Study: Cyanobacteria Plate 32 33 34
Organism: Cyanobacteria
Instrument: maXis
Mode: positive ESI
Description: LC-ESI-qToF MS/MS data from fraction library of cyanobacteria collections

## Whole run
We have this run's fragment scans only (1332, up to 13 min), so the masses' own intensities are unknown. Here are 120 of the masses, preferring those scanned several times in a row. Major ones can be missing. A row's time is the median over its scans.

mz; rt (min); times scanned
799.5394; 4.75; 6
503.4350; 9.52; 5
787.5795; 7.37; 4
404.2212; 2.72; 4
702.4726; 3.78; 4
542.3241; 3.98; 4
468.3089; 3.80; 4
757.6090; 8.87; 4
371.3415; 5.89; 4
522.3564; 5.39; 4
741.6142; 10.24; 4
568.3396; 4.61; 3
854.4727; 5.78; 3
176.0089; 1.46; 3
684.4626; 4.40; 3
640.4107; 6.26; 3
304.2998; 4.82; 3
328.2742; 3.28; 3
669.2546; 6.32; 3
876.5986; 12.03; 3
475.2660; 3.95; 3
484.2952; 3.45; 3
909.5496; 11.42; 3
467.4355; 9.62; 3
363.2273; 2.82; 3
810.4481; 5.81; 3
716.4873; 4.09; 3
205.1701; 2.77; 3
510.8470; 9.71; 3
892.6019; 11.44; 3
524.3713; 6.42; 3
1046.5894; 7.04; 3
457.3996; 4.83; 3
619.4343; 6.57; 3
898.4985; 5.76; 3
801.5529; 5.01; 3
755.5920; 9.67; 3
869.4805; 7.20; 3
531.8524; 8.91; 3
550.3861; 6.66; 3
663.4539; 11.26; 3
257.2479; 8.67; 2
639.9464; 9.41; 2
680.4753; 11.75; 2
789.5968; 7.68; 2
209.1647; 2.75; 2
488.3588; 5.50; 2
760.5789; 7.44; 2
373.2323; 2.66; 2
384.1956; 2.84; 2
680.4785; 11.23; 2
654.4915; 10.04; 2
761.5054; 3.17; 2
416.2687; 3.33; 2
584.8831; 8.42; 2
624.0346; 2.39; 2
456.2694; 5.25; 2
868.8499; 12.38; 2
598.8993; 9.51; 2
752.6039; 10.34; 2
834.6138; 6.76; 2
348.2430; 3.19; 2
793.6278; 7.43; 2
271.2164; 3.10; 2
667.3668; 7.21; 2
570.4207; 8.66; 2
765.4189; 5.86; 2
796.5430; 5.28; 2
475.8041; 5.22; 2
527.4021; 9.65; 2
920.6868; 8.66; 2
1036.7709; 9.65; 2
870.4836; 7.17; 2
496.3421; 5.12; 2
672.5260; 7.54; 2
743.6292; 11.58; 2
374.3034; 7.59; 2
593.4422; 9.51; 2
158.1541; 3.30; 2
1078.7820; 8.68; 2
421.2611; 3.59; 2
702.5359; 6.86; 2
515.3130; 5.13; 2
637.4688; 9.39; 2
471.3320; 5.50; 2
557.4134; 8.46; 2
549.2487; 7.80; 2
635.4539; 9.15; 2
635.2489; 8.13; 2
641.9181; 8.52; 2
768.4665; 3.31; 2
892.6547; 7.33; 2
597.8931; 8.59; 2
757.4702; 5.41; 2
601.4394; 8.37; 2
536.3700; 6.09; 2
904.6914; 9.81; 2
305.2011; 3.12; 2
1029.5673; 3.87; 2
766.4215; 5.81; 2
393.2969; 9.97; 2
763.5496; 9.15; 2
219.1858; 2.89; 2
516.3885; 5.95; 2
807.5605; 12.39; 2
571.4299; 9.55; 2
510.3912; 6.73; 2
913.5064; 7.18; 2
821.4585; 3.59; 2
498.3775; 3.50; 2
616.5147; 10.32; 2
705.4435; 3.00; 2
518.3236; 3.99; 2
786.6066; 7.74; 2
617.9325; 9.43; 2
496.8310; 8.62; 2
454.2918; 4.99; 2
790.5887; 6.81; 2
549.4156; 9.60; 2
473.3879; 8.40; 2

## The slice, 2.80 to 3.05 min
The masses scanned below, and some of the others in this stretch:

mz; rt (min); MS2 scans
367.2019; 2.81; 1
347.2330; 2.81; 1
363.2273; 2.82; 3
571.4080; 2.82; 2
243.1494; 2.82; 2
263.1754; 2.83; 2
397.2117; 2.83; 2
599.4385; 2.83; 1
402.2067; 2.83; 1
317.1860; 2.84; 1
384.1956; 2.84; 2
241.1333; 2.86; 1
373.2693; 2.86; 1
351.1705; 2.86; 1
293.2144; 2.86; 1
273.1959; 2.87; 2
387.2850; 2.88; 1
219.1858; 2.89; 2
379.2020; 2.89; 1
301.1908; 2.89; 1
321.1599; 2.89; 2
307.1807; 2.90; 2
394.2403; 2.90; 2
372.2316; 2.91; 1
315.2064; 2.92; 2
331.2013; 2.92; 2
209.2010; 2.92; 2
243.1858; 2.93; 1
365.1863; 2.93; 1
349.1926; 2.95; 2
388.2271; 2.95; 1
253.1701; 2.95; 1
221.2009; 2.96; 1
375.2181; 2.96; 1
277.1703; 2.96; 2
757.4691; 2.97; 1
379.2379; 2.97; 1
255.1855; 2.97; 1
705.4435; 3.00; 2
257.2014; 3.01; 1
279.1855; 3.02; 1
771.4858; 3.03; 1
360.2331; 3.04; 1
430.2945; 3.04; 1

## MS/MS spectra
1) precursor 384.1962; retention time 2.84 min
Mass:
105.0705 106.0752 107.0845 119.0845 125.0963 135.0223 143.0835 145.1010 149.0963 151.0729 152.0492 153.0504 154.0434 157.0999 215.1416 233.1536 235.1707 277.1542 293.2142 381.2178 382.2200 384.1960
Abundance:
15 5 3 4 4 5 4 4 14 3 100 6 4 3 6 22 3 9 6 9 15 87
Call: Fragments with one fitting formula: 149.0963 C10H13O+, 105.0705 C8H9+. No confident formula. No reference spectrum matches.

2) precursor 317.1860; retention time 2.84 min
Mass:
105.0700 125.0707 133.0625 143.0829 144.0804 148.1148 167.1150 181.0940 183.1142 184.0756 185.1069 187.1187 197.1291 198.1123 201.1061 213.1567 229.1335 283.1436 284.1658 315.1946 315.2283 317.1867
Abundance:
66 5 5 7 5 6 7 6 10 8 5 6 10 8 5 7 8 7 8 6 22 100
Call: Likely formula C18H24N2O3 ([M+H]+, ion C18H25N2O3+). Estimated probability 0.80.
Annotated peaks:
  105.0700 C8H9+
  125.0707 C6H9N2O+
  144.0804 C10H10N+
  184.0756 C12H10NO+
  185.1069 C12H13N2+
  197.1291 C10H17N2O2+
  198.1123 C10H16NO3+
  229.1335 C14H17N2O+ (C4H8O2 lost)
  283.1436 C17H19N2O2+
  317.1867 C18H25N2O3+ (precursor)

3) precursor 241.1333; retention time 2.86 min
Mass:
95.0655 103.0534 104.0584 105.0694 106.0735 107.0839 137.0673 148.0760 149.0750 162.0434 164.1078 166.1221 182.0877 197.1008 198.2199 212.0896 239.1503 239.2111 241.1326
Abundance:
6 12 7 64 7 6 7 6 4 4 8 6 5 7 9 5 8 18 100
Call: Likely formula C15H16N2O ([M+H]+, ion C15H17N2O+). Estimated probability 0.92.
Chance of each structure for C15H16N2O [M+H]+:
  Benmoxin, CC(NNC(=O)c1ccccc1)c1ccccc1 0.29
  1-phenyl-3-(2-phenylethyl)urea, O=C(NCCc1ccccc1)Nc1ccccc1 0.08
  not listed 0.63
Annotated peaks:
  103.0534 C8H7+
  105.0694 C8H9+
  148.0760 C9H10NO+ (C6H7N lost)
  164.1078 C10H14NO+ (C5H3N lost)
  241.1326 C15H17N2O+ (precursor)

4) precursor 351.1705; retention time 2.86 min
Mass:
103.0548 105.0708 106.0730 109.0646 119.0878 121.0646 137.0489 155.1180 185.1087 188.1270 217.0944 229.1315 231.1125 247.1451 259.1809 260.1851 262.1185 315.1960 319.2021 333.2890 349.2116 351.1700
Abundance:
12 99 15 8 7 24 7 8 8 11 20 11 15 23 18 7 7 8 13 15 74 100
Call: Ion formula probably C21H23N2O3+.

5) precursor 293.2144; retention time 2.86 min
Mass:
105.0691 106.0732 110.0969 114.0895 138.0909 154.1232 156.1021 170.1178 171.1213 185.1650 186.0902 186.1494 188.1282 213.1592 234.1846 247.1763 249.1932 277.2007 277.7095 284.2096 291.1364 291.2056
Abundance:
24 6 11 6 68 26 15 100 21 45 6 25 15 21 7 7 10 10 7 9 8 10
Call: No confident formula. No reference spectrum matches.

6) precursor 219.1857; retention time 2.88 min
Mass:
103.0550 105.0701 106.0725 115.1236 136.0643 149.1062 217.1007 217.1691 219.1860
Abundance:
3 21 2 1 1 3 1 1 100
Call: Likely formula C14H22N2 ([M+H]+, ion C14H23N2+). Estimated probability 0.90. Likely class: Benzene and substituted derivatives.
Annotated peaks:
  103.0550 C8H7+
  105.0701 C8H9+
  219.1860 C14H23N2+ (precursor)

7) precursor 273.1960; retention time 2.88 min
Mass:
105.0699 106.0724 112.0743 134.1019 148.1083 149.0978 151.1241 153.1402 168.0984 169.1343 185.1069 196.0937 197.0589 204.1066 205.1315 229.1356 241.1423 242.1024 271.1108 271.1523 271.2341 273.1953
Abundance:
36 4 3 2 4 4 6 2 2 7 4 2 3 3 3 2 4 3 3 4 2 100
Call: Likely formula C17H24N2O ([M+H]+, ion C17H25N2O+). Estimated probability 0.80.
Annotated peaks:
  105.0699 C8H9+
  169.1343 C9H17N2O+
  185.1069 C12H13N2+ (C5H12O lost)
  273.1953 C17H25N2O+ (precursor)

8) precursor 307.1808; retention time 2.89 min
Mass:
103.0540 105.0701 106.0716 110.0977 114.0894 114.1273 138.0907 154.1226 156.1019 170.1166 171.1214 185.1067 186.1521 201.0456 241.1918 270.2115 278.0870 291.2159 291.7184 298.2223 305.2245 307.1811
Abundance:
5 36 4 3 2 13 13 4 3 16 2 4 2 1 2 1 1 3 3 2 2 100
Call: The ion is C20H23N2O+. Estimated probability 0.93.
Annotated peaks:
  103.0540 C8H7+
  105.0701 C8H9+
  114.1273 C7H16N+
  138.0907 C8H12NO+
  154.1226 C9H16NO+
  185.1067 C12H13N2+
  307.1811 C20H23N2O+ (precursor)

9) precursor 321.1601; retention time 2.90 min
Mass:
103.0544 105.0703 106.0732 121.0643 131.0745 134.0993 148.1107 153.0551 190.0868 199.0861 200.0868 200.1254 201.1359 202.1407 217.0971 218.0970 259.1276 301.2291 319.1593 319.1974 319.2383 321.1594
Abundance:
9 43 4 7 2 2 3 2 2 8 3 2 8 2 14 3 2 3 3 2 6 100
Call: Likely formula C20H20N2O2 ([M+H]+, ion C20H21N2O2+). Estimated probability 0.84.
Annotated peaks:
  103.0544 C8H7+
  105.0703 C8H9+
  121.0643 C8H9O+
  190.0868 C11H12NO2+
  199.0861 C12H11N2O+
  217.0971 C12H13N2O2+
  218.0970 C16H12N+
  321.1594 C20H21N2O2+ (precursor)

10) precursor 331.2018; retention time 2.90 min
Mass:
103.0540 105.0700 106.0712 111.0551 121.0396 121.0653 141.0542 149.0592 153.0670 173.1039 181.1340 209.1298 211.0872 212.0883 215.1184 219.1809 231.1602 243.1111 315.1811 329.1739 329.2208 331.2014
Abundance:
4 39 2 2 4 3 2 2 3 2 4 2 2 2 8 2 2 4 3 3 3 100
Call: Likely formula C19H26N2O3 ([M+H]+, ion C19H27N2O3+). Estimated probability 0.83.
Annotated peaks:
  103.0540 C8H7+
  105.0700 C8H9+
  111.0551 C5H7N2O+
  121.0396 C6H5N2O+
  121.0653 C8H9O+
  141.0542 C7H9O3+
  149.0592 C9H9O2+
  181.1340 C10H17N2O+
  215.1184 C13H15N2O+
  331.2014 C19H27N2O3+ (precursor)

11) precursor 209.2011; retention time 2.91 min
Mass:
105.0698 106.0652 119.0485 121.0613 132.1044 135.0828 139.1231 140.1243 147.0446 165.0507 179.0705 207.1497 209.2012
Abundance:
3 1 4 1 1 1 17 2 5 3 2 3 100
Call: The ion is C13H25N2+. Estimated probability 0.99.
Annotated peaks:
  105.0698 C8H9+
  106.0652 C7H8N+
  139.1231 C8H15N2+ (C5H10 lost)
  209.2012 C13H25N2+ (precursor)

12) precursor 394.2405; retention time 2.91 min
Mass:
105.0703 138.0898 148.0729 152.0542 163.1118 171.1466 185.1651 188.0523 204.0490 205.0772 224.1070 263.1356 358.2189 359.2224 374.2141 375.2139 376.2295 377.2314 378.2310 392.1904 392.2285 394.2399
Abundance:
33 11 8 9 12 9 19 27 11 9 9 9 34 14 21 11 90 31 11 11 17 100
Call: Ion formula probably C22H36NO3S+. This scan alone may not settle the call. Estimated probability 0.82.
Annotated peaks:
  105.0703 C8H9+
  163.1118 C11H15O+
  188.0523 C11H10NS+
  358.2189 C22H32NOS+ (2 H2O lost)
  376.2295 C22H34NO2S+ (H2O lost)
  394.2399 C22H36NO3S+ (precursor)

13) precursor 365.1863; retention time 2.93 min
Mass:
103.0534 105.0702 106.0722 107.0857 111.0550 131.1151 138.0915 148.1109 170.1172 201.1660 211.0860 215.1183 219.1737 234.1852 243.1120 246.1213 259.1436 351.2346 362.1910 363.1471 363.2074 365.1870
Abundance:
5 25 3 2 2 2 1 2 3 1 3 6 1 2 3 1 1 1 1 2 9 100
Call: Likely formula C22H24N2O3 ([M+H]+, ion C22H25N2O3+). Estimated probability 0.82.
Annotated peaks:
  103.0534 C8H7+
  105.0702 C8H9+
  107.0857 C8H11+
  111.0550 C5H7N2O+
  138.0915 C8H12NO+
  170.1172 C9H16NO2+
  211.0860 C13H11N2O+
  215.1183 C13H15N2O+
  243.1120 C14H15N2O2+
  259.1436 C15H19N2O2+
  365.1870 C22H25N2O3+ (precursor)

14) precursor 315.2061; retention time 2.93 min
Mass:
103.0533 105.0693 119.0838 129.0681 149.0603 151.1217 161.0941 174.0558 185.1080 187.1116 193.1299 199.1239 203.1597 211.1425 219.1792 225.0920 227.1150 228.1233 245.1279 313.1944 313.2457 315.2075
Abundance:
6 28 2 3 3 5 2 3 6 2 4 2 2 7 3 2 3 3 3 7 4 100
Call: Likely formula C19H26N2O2 ([M+H]+, ion C19H27N2O2+). This scan alone may not settle the call. Estimated probability 0.77.
Annotated peaks:
  103.0533 C8H7+
  105.0693 C8H9+
  149.0603 C9H9O2+
  174.0558 C10H8NO2+
  185.1080 C12H13N2+
  187.1116 C13H15O+
  199.1239 C13H15N2+
  245.1279 C14H17N2O2+ (C5H10 lost)
  315.2075 C19H27N2O2+ (precursor)

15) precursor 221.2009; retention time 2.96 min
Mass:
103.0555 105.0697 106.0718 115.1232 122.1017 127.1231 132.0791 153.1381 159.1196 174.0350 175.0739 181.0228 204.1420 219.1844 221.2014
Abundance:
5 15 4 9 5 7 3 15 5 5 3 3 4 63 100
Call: Ion formula probably C14H25N2+.

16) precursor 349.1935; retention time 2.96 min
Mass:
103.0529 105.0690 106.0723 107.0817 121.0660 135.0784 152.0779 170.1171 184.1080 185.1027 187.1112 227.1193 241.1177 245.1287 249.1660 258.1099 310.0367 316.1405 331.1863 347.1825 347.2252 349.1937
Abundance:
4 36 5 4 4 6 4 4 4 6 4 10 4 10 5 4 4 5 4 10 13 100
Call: Fragments with one fitting formula: 107.0817 C3H11N2O2+. No confident formula. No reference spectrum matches.

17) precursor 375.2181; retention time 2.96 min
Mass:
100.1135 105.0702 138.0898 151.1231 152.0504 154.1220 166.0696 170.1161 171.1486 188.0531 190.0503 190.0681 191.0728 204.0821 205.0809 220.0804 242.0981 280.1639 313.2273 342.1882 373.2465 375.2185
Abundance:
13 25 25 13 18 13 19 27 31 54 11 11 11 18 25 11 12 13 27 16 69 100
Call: Fragments with one fitting formula: 151.1231 C9H15N2+, 105.0702 C8H9+. No confident formula. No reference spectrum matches.

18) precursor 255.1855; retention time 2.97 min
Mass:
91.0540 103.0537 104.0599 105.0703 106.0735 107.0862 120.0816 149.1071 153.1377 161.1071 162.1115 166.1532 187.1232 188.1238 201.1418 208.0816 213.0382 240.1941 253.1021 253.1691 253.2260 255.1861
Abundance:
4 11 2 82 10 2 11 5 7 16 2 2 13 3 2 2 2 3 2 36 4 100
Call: Likely formula C17H22N2 ([M+H]+, ion C17H23N2+). Estimated probability 0.88.
Annotated peaks:
  91.0540 C7H7+
  103.0537 C8H7+
  105.0703 C8H9+
  120.0816 C8H10N+
  149.1071 C9H13N2+
  153.1377 C9H17N2+
  161.1071 C10H13N2+ (C7H10 lost)
  187.1232 C12H15N2+ (C5H8 lost)
  255.1861 C17H23N2+ (precursor)

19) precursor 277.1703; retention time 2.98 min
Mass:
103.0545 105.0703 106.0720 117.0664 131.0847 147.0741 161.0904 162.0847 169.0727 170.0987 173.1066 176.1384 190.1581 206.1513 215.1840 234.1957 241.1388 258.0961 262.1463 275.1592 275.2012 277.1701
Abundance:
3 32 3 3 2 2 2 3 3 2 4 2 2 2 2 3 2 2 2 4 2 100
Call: Ion formula probably C19H21N2+. Estimated probability 0.87.
Annotated peaks:
  103.0545 C8H7+
  105.0703 C8H9+
  131.0847 C10H11+
  173.1066 C11H13N2+
  277.1701 C19H21N2+ (precursor)

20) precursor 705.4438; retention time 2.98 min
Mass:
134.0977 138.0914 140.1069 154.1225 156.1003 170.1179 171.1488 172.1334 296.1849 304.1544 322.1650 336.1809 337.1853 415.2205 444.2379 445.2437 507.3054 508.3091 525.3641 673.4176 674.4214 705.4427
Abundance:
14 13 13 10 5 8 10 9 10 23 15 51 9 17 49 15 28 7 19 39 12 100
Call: Neutral losses: CH4O to 673.4176. Fragments with one fitting formula: 172.1334 C9H18NO2+, 170.1179 C9H16NO2+, 154.1225 C9H16NO+, 140.1069 C8H14NO+, 138.0914 C8H12NO+. Tentative formulas, best first: C37H61N4O9+, score 0.09. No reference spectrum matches.

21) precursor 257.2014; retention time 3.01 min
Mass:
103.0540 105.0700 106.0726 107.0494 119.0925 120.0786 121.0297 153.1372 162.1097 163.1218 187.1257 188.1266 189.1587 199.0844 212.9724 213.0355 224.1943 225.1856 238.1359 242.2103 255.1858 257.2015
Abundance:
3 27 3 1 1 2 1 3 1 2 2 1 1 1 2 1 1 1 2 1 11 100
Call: The ion is C17H25N2+. This scan alone may not settle the call. Estimated probability 0.93.
Annotated peaks:
  103.0540 C8H7+
  105.0700 C8H9+
  257.2015 C17H25N2+ (precursor)

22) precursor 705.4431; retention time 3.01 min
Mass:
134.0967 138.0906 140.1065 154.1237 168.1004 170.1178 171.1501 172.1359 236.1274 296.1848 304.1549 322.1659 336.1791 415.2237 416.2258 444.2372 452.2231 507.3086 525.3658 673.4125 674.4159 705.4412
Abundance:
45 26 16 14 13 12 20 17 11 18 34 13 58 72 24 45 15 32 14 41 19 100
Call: Fragments with one fitting formula: 170.1178 C9H16NO2+, 134.0967 C9H12N+. No confident formula. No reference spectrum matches.

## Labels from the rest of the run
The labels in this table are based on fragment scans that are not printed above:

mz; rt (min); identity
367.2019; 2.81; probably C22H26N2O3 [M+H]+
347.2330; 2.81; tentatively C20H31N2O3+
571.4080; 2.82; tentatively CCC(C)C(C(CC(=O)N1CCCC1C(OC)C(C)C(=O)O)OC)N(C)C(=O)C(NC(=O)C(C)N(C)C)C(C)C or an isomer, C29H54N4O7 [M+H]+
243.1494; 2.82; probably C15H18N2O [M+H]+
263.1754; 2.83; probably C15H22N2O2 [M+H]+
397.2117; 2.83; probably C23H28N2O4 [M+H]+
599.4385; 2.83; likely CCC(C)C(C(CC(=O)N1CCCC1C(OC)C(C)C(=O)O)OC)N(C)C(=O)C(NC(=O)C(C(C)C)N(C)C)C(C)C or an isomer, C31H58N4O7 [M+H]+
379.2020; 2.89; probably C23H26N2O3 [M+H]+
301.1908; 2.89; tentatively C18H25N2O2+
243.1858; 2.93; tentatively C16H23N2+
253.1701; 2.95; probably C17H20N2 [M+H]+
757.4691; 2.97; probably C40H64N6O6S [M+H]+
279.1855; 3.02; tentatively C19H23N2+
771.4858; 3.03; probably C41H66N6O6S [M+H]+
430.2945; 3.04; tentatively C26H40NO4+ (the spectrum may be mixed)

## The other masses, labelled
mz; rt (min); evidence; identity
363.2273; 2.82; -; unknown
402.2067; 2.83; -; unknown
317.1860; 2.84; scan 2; probably C18H24N2O3 [M+H]+
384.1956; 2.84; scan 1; unknown
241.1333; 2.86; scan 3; probably C15H16N2O [M+H]+
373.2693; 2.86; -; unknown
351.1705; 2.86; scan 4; tentatively C21H23N2O3+
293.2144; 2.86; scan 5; unknown
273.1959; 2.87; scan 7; probably C17H24N2O [M+H]+
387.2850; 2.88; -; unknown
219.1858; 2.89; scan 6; probably C14H22N2 [M+H]+
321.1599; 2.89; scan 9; probably C20H20N2O2 [M+H]+
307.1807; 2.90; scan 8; C20H23N2O+
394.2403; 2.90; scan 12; tentatively C22H36NO3S+
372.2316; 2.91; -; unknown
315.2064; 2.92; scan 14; probably C19H26N2O2 [M+H]+
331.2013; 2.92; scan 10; probably C19H26N2O3 [M+H]+
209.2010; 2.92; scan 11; C13H25N2+
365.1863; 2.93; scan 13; probably C22H24N2O3 [M+H]+
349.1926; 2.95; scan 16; unknown
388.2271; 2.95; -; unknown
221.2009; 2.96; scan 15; tentatively C14H25N2+
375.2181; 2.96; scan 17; unknown
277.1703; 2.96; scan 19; tentatively C19H21N2+
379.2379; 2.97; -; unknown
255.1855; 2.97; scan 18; probably C17H22N2 [M+H]+
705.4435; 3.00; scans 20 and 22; unknown
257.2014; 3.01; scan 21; probably C17H25N2+
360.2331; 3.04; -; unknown